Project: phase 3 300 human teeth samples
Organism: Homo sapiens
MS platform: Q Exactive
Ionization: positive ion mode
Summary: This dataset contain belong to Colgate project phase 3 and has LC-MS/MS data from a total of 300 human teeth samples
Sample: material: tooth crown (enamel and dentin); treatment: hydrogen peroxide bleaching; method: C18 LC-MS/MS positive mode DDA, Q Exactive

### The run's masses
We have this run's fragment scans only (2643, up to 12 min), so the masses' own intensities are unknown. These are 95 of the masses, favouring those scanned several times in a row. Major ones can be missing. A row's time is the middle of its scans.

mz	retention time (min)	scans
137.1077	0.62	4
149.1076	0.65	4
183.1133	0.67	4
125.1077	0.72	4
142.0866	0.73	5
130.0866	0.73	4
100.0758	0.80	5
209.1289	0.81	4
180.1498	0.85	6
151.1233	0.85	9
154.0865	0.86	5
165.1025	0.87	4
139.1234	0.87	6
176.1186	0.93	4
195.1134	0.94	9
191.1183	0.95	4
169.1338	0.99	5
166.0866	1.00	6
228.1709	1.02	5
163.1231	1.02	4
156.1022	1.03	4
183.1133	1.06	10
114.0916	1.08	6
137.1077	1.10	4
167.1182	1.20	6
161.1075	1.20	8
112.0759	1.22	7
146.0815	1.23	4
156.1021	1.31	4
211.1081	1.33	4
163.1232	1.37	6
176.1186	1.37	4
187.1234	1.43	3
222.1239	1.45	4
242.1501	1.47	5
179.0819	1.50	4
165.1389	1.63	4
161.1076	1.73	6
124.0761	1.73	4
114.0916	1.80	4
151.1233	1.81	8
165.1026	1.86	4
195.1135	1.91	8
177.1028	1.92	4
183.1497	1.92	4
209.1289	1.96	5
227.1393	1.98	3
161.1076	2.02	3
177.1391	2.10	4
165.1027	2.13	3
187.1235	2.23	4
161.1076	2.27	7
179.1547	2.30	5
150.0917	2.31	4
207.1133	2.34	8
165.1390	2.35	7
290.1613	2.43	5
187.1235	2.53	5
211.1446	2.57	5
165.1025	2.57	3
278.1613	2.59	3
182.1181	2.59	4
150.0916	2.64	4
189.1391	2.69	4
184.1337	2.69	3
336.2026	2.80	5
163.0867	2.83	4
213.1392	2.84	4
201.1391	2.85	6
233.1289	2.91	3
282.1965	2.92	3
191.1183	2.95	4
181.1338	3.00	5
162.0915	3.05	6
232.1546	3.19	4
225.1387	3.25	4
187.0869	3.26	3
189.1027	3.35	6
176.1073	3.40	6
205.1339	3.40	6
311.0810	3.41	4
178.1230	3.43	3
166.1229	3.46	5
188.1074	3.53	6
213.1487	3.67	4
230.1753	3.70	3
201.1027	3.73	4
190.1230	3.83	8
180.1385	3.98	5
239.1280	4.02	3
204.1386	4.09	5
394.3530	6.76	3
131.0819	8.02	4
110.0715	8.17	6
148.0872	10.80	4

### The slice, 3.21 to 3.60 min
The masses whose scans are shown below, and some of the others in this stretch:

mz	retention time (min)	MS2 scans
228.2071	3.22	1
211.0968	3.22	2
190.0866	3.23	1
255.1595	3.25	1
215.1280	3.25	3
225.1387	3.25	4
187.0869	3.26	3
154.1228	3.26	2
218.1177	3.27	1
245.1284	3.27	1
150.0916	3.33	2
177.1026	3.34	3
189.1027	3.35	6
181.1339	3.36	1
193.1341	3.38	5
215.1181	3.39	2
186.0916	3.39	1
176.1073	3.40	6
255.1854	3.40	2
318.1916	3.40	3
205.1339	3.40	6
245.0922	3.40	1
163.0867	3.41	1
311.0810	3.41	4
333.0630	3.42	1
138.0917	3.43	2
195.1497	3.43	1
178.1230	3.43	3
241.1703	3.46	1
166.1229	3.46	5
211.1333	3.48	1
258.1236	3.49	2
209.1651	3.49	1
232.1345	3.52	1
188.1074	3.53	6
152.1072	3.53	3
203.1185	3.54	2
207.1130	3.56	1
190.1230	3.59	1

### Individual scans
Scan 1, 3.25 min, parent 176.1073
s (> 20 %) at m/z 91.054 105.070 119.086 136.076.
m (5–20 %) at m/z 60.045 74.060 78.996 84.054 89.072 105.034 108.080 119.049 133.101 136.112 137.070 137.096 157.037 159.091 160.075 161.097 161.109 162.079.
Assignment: Composition C11H14NO+; not identified further. Estimated probability 0.98.
Annotated peaks:
  60.045 C2H6NO+
  74.060 C3H8NO+
  91.054 C7H7+
  105.034 C7H5O+
  105.070 C8H9+
  108.080 C7H10N+
  119.049 C8H7O+
  119.086 C9H11+
  133.101 C10H13+
  136.076 C8H10NO+
  137.096 C9H13O+
  160.075 C10H10NO+

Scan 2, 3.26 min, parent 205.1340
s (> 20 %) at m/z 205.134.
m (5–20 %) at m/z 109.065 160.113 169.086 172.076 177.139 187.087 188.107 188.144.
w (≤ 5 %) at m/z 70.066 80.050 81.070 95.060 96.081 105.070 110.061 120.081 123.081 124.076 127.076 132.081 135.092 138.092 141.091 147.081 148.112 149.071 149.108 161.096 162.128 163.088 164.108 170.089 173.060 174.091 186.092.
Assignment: Best ion formula, uncertain: C12H17N2O+. Estimated probability 0.80.
Annotated peaks:
  70.066 C4H8N+
  80.050 C5H6N+
  81.070 C6H9+
  95.060 C5H7N2+
  96.081 C6H10N+
  105.070 C8H9+
  109.065 C7H9O+
  110.061 C6H8NO+
  120.081 C8H10N+
  123.081 C8H11O+
  124.076 C7H10NO+
  132.081 C9H10N+
  135.092 C8H11N2+
  138.092 C8H12NO+
  147.081 C10H11O+
  148.112 C10H14N+
  149.071 C8H9N2O+
  149.108 C9H13N2+
  160.113 C11H14N+
  161.096 C11H13O+
  162.128 C11H16N+
  163.088 C9H11N2O+
  164.108 C10H14NO+
  174.091 C11H12NO+
  177.139 C11H17N2+
  188.107 C12H14NO+
  205.134 C12H17N2O+ (precursor)

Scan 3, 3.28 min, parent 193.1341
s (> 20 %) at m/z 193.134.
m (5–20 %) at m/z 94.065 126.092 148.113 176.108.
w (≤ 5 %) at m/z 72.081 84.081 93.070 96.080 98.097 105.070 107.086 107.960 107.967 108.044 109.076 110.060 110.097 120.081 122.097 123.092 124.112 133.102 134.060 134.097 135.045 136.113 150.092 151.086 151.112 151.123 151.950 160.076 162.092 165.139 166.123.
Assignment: Best ion formula, uncertain: C11H17N2O+. Estimated probability 0.86.
Annotated peaks:
  72.081 C4H10N+
  84.081 C5H10N+
  93.070 C7H9+
  94.065 C6H8N+
  96.080 C6H10N+
  98.097 C6H12N+
  105.070 C8H9+
  107.086 C8H11+
  108.044 C6H6NO+
  109.076 C6H9N2+
  110.060 C6H8NO+
  110.097 C7H12N+
  120.081 C8H10N+
  122.097 C8H12N+
  123.092 C7H11N2+
  124.112 C8H14N+
  126.092 C7H12NO+
  133.102 C10H13+
  134.060 C8H8NO+
  134.097 C9H12N+
  136.113 C9H14N+
  148.113 C10H14N+
  150.092 C9H12NO+
  151.086 C8H11N2O+
  151.112 C10H15O+
  151.123 C9H15N2+
  162.092 C10H12NO+
  165.139 C10H17N2+
  166.123 C10H16NO+
  176.108 C11H14NO+
  193.134 C11H17N2O+ (precursor)

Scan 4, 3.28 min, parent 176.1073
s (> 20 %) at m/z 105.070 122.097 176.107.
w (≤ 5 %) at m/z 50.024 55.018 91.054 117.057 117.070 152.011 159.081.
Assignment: Composition C11H14NO+; not identified further. Estimated probability 1.00.
Annotated peaks:
  55.018 C3H3O+
  105.070 C8H9+
  122.097 C8H12N+
  159.081 C11H11O+
  176.107 C11H14NO+ (precursor)

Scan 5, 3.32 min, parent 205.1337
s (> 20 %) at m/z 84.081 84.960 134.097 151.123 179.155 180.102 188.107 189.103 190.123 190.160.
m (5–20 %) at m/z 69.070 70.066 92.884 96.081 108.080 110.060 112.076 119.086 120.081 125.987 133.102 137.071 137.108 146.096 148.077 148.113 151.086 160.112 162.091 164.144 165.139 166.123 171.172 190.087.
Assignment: Best ion formula, uncertain: C12H17N2O+.

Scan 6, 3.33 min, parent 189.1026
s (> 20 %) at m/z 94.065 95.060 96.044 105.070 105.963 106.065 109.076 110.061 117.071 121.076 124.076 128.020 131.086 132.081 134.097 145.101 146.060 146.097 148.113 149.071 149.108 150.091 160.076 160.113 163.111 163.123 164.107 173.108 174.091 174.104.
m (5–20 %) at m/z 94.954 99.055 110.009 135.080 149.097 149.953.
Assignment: Best ion formula, uncertain: C11H13N2O+. This scan alone may not settle the call. Estimated probability 0.90.
Annotated peaks:
  94.065 C6H8N+
  95.060 C5H7N2+
  96.044 C5H6NO+
  99.055 C4H7N2O+
  105.070 C8H9+
  106.065 C7H8N+
  109.076 C6H9N2+
  110.061 C6H8NO+
  117.071 C9H9+
  121.076 C7H9N2+
  124.076 C7H10NO+
  131.086 C10H11+
  132.081 C9H10N+
  134.097 C9H12N+
  146.060 C9H8NO+
  146.097 C10H12N+
  149.071 C8H9N2O+
  149.097 C10H13O+
  150.091 C9H12NO+
  160.076 C10H10NO+

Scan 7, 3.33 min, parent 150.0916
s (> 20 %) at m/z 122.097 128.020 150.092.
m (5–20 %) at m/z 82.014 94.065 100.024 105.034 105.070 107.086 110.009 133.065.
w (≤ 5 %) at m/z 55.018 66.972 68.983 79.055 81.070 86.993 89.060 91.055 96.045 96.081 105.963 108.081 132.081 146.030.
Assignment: Composition C9H12NO+; not identified further. Estimated probability 0.97.
Annotated peaks:
  55.018 C3H3O+
  79.055 C6H7+
  81.070 C6H9+
  91.055 C7H7+
  94.065 C6H8N+
  96.045 C5H6NO+
  96.081 C6H10N+
  105.034 C7H5O+
  105.070 C8H9+
  107.086 C8H11+
  108.081 C7H10N+
  122.097 C8H12N+
  132.081 C9H10N+
  133.065 C9H9O+
  150.092 C9H12NO+ (precursor)

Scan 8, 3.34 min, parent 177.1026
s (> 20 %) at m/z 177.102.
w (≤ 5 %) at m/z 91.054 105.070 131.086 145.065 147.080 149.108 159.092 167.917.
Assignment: Likely formula C10H12N2O ([M+H]+, ion C10H13N2O+). Estimated probability 0.78.
Annotated peaks:
  91.054 C7H7+
  105.070 C8H9+
  149.108 C9H13N2+
  159.092 C10H11N2+
  177.102 C10H13N2O+ (precursor)

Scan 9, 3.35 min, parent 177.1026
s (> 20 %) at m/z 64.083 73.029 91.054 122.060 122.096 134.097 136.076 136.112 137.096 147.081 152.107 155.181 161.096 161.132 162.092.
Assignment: Composition C10H13N2O+; not identified further. Estimated probability 0.91.
Annotated peaks:
  91.054 C7H7+
  122.060 C7H8NO+
  122.096 C8H12N+
  134.097 C9H12N+
  136.076 C8H10NO+
  137.096 C9H13O+

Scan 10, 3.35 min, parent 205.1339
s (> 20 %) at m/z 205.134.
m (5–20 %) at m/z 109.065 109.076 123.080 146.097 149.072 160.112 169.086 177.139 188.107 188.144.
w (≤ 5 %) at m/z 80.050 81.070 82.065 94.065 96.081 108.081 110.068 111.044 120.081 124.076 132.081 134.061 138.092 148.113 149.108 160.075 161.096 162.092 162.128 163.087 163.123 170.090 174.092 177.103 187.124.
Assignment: Composition C12H17N2O+; not identified further. Estimated probability 0.97.
Annotated peaks:
  80.050 C5H6N+
  81.070 C6H9+
  82.065 C5H8N+
  94.065 C6H8N+
  96.081 C6H10N+
  108.081 C7H10N+
  109.065 C7H9O+
  109.076 C6H9N2+
  120.081 C8H10N+
  123.080 C8H11O+
  124.076 C7H10NO+
  132.081 C9H10N+
  134.061 C8H8NO+
  138.092 C8H12NO+
  146.097 C10H12N+
  148.113 C10H14N+
  149.072 C8H9N2O+
  149.108 C9H13N2+
  160.075 C10H10NO+
  160.112 C11H14N+
  161.096 C11H13O+
  162.092 C10H12NO+
  162.128 C11H16N+
  163.087 C9H11N2O+
  163.123 C10H15N2+
  174.092 C11H12NO+
  177.103 C10H13N2O+
  177.139 C11H17N2+
  187.124 C12H15N2+
  188.107 C12H14NO+
  205.134 C12H17N2O+ (precursor)

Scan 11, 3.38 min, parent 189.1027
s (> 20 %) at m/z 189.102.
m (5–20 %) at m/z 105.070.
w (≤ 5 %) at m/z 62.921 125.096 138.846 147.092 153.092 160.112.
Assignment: Composition C11H13N2O+; not identified further. This scan alone may not settle the call. Estimated probability 0.94.
Annotated peaks:
  105.070 C8H9+
  147.092 C9H11N2+
  189.102 C11H13N2O+ (precursor)

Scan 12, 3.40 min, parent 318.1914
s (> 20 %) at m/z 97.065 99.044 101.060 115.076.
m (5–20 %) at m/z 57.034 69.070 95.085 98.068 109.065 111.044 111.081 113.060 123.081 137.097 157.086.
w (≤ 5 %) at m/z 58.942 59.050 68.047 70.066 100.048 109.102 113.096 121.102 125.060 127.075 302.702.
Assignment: Likely formula C15H24O6 ([M+NH4]+, ion C15H28NO6+). Estimated probability 0.89.
Chance of each structure for C15H24O6 [M+NH4]+:
  CC=COC1C(C2COC(C)(C)O2)OC2OC(C)(C)OC21, p=0.11
  other, p=0.89
Annotated peaks:
  57.034 C3H5O+
  59.050 C3H7O+
  69.070 C5H9+
  95.085 C7H11+
  97.065 C6H9O+
  99.044 C5H7O2+
  101.060 C5H9O2+
  109.065 C7H9O+
  109.102 C8H13+
  111.044 C6H7O2+
  111.081 C7H11O+
  113.060 C6H9O2+
  113.096 C7H13O+
  115.076 C6H11O2+
  121.102 C9H13+
  123.081 C8H11O+
  125.060 C7H9O2+
  127.075 C7H11O2+
  137.097 C9H13O+
  157.086 C8H13O3+

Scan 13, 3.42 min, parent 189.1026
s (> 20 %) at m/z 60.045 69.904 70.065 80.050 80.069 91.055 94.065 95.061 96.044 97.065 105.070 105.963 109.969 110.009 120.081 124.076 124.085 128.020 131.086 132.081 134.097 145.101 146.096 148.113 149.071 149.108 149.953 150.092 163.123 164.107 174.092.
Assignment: Composition C11H13N2O+; not identified further. This scan alone may not settle the call. Estimated probability 0.92.
Annotated peaks:
  60.045 C2H6NO+
  70.065 C4H8N+
  80.050 C5H6N+
  91.055 C7H7+
  94.065 C6H8N+
  95.061 C5H7N2+
  96.044 C5H6NO+
  97.065 C6H9O+
  105.070 C8H9+
  120.081 C8H10N+
  124.076 C7H10NO+
  131.086 C10H11+
  132.081 C9H10N+
  134.097 C9H12N+
  146.096 C10H12N+
  149.071 C8H9N2O+
  150.092 C9H12NO+

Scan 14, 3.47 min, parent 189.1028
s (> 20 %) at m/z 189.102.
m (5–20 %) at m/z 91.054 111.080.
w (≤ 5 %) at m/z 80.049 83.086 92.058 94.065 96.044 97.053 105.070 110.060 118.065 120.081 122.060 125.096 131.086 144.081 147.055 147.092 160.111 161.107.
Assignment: Best ion formula, uncertain: C11H13N2O+. This scan alone may not settle the call. Estimated probability 0.83.
Annotated peaks:
  80.049 C5H6N+
  91.054 C7H7+
  94.065 C6H8N+
  96.044 C5H6NO+
  105.070 C8H9+
  110.060 C6H8NO+
  111.080 C7H11O+
  118.065 C8H8N+
  120.081 C8H10N+
  122.060 C7H8NO+
  131.086 C10H11+
  144.081 C10H10N+
  147.055 C8H7N2O+
  147.092 C9H11N2+
  161.107 C10H13N2+
  189.102 C11H13N2O+ (precursor)

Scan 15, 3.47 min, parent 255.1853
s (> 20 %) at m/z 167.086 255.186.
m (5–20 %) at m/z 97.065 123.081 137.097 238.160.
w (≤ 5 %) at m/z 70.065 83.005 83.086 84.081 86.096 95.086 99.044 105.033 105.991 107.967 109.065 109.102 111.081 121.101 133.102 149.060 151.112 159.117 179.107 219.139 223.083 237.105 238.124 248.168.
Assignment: Tentatively N'-[(4-phenylphenyl)methyl]butane-1,4-diamine, NCCCCNCc1ccc(-c2ccccc2)cc1 (C17H22N2, [M+H]+). Estimated probability 0.55.
Chance of each structure for C17H22N2 [M+H]+:
  N'-[(4-phenylphenyl)methyl]butane-1,4-diamine, NCCCCNCc1ccc(-c2ccccc2)cc1, p=0.55
  N'-(3,3-diphenylpropyl)ethane-1,2-diamine, NCCNCCC(c1ccccc1)c1ccccc1, p=0.04
  other, p=0.41
Annotated peaks:
  95.086 C7H11+
  109.102 C8H13+
  121.101 C9H13+
  133.102 C10H13+
  159.117 C12H15+
  167.086 C13H11+
  238.160 C17H20N+
  255.186 C17H23N2+ (precursor)

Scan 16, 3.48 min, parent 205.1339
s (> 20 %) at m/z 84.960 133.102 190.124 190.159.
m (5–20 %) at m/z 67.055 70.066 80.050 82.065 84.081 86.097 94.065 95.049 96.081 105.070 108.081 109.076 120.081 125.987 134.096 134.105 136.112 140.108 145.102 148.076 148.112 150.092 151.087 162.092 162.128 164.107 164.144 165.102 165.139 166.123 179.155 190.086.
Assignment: Best ion formula, uncertain: C12H17N2O+. This scan alone may not settle the call. Estimated probability 0.83.
Annotated peaks:
  67.055 C5H7+
  70.066 C4H8N+
  80.050 C5H6N+
  82.065 C5H8N+
  84.081 C5H10N+
  86.097 C5H12N+
  94.065 C6H8N+
  95.049 C6H7O+
  96.081 C6H10N+
  105.070 C8H9+
  108.081 C7H10N+
  109.076 C6H9N2+
  120.081 C8H10N+
  133.102 C10H13+
  134.096 C9H12N+
  136.112 C9H14N+
  140.108 C8H14NO+
  145.102 C11H13+
  148.076 C9H10NO+
  148.112 C10H14N+
  150.092 C9H12NO+
  151.087 C8H11N2O+
  162.092 C10H12NO+
  162.128 C11H16N+
  164.107 C10H14NO+
  165.102 C9H13N2O+
  166.123 C10H16NO+

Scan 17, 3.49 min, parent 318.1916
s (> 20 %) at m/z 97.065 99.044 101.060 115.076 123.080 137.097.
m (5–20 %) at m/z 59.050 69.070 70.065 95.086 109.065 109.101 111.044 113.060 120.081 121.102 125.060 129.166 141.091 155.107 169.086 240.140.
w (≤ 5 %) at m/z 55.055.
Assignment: Likely formula C15H24O6 ([M+NH4]+, ion C15H28NO6+). Estimated probability 0.89.
Chance of each structure for C15H24O6 [M+NH4]+:
  CC=COC1C(C2COC(C)(C)O2)OC2OC(C)(C)OC21, p=0.11
  other, p=0.89
Annotated peaks:
  55.055 C4H7+
  59.050 C3H7O+
  69.070 C5H9+
  95.086 C7H11+
  97.065 C6H9O+
  99.044 C5H7O2+
  101.060 C5H9O2+
  109.065 C7H9O+
  109.101 C8H13+
  111.044 C6H7O2+
  113.060 C6H9O2+
  115.076 C6H11O2+
  121.102 C9H13+
  123.080 C8H11O+
  125.060 C7H9O2+
  137.097 C9H13O+
  141.091 C8H13O2+
  155.107 C9H15O2+
  169.086 C9H13O3+

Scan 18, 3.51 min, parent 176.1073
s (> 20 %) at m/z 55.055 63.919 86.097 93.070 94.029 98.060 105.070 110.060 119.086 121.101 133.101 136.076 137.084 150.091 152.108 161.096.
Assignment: Likely formula C11H13NO ([M+H]+, ion C11H14NO+). Estimated probability 0.81.
Chance of each structure for C11H13NO [M+H]+:
  3,6-dimethyl-2-methylidenecyclohex-3-ene-1-carbonyl cyanide, C=C1C(C)=CCC(C)C1C(=O)C#N, p=0.16
  other, p=0.84
Annotated peaks:
  55.055 C4H7+
  93.070 C7H9+
  94.029 C5H4NO+
  98.060 C5H8NO+
  105.070 C8H9+
  110.060 C6H8NO+
  119.086 C9H11+
  121.101 C9H13+
  133.101 C10H13+
  136.076 C8H10NO+
  137.084 C8H11NO+•

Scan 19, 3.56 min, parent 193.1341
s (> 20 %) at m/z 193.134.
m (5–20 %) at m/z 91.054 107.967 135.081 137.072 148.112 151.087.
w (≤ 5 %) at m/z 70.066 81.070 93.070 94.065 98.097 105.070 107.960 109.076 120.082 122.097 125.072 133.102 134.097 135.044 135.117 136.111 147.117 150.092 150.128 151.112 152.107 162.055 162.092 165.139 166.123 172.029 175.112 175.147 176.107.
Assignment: Composition C11H17N2O+; not identified further. This scan alone may not settle the call. Estimated probability 0.94.
Annotated peaks:
  70.066 C4H8N+
  81.070 C6H9+
  91.054 C7H7+
  93.070 C7H9+
  94.065 C6H8N+
  98.097 C6H12N+
  105.070 C8H9+
  109.076 C6H9N2+
  120.082 C8H10N+
  122.097 C8H12N+
  125.072 C6H9N2O+
  133.102 C10H13+
  134.097 C9H12N+
  135.081 C9H11O+
  135.117 C10H15+
  137.072 C7H9N2O+
  148.112 C10H14N+
  150.092 C9H12NO+
  150.128 C10H16N+
  151.087 C8H11N2O+
  151.112 C10H15O+
  152.107 C9H14NO+
  162.092 C10H12NO+
  165.139 C10H17N2+
  166.123 C10H16NO+
  176.107 C11H14NO+
  193.134 C11H17N2O+ (precursor)

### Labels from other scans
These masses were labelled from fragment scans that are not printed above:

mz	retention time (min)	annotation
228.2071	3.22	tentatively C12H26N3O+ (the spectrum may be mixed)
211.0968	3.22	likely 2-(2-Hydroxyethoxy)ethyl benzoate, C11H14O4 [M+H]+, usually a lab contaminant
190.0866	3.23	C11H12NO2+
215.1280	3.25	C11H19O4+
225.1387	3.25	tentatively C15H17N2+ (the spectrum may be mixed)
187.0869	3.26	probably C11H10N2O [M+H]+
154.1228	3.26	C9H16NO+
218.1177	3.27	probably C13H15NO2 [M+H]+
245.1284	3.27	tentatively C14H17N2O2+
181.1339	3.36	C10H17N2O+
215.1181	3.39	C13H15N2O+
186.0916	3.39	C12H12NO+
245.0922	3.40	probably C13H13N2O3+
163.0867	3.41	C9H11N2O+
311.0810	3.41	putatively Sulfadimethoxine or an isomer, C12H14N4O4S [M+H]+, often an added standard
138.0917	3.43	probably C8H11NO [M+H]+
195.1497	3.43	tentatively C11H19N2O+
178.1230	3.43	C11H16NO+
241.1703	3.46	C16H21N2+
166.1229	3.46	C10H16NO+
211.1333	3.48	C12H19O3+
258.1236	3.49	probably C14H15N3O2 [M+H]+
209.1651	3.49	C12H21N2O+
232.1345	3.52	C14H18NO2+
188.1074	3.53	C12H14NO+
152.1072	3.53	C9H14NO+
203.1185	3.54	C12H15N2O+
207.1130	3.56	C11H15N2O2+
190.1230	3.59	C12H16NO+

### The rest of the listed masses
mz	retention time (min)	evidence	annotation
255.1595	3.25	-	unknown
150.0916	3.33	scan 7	C9H12NO+
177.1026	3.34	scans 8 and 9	probably C10H12N2O [M+H]+
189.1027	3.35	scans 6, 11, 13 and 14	tentatively C11H13N2O+
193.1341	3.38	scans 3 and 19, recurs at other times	tentatively C11H17N2O+ (perhaps background, or a peak's tail)
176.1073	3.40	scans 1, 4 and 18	probably C11H13NO [M+H]+
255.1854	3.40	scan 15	tentatively N'-[(4-phenylphenyl)methyl]butane-1,4-diamine, C17H22N2 [M+H]+
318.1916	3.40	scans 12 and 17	probably C15H24O6 [M+NH4]+
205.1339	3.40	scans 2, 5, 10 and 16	tentatively C12H17N2O+
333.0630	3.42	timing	probably [M+Na]+ of the molecule that gives 311.0810 (putatively Sulfadimethoxine or an isomer), often an added standard

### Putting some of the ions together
- At 3.41 min, 2 masses probably come from one molecule, putatively Sulfadimethoxine or an isomer (C12H14N4O4S), often an added standard: 311.0810 [M+H]+ and 333.0630 [M+Na]+.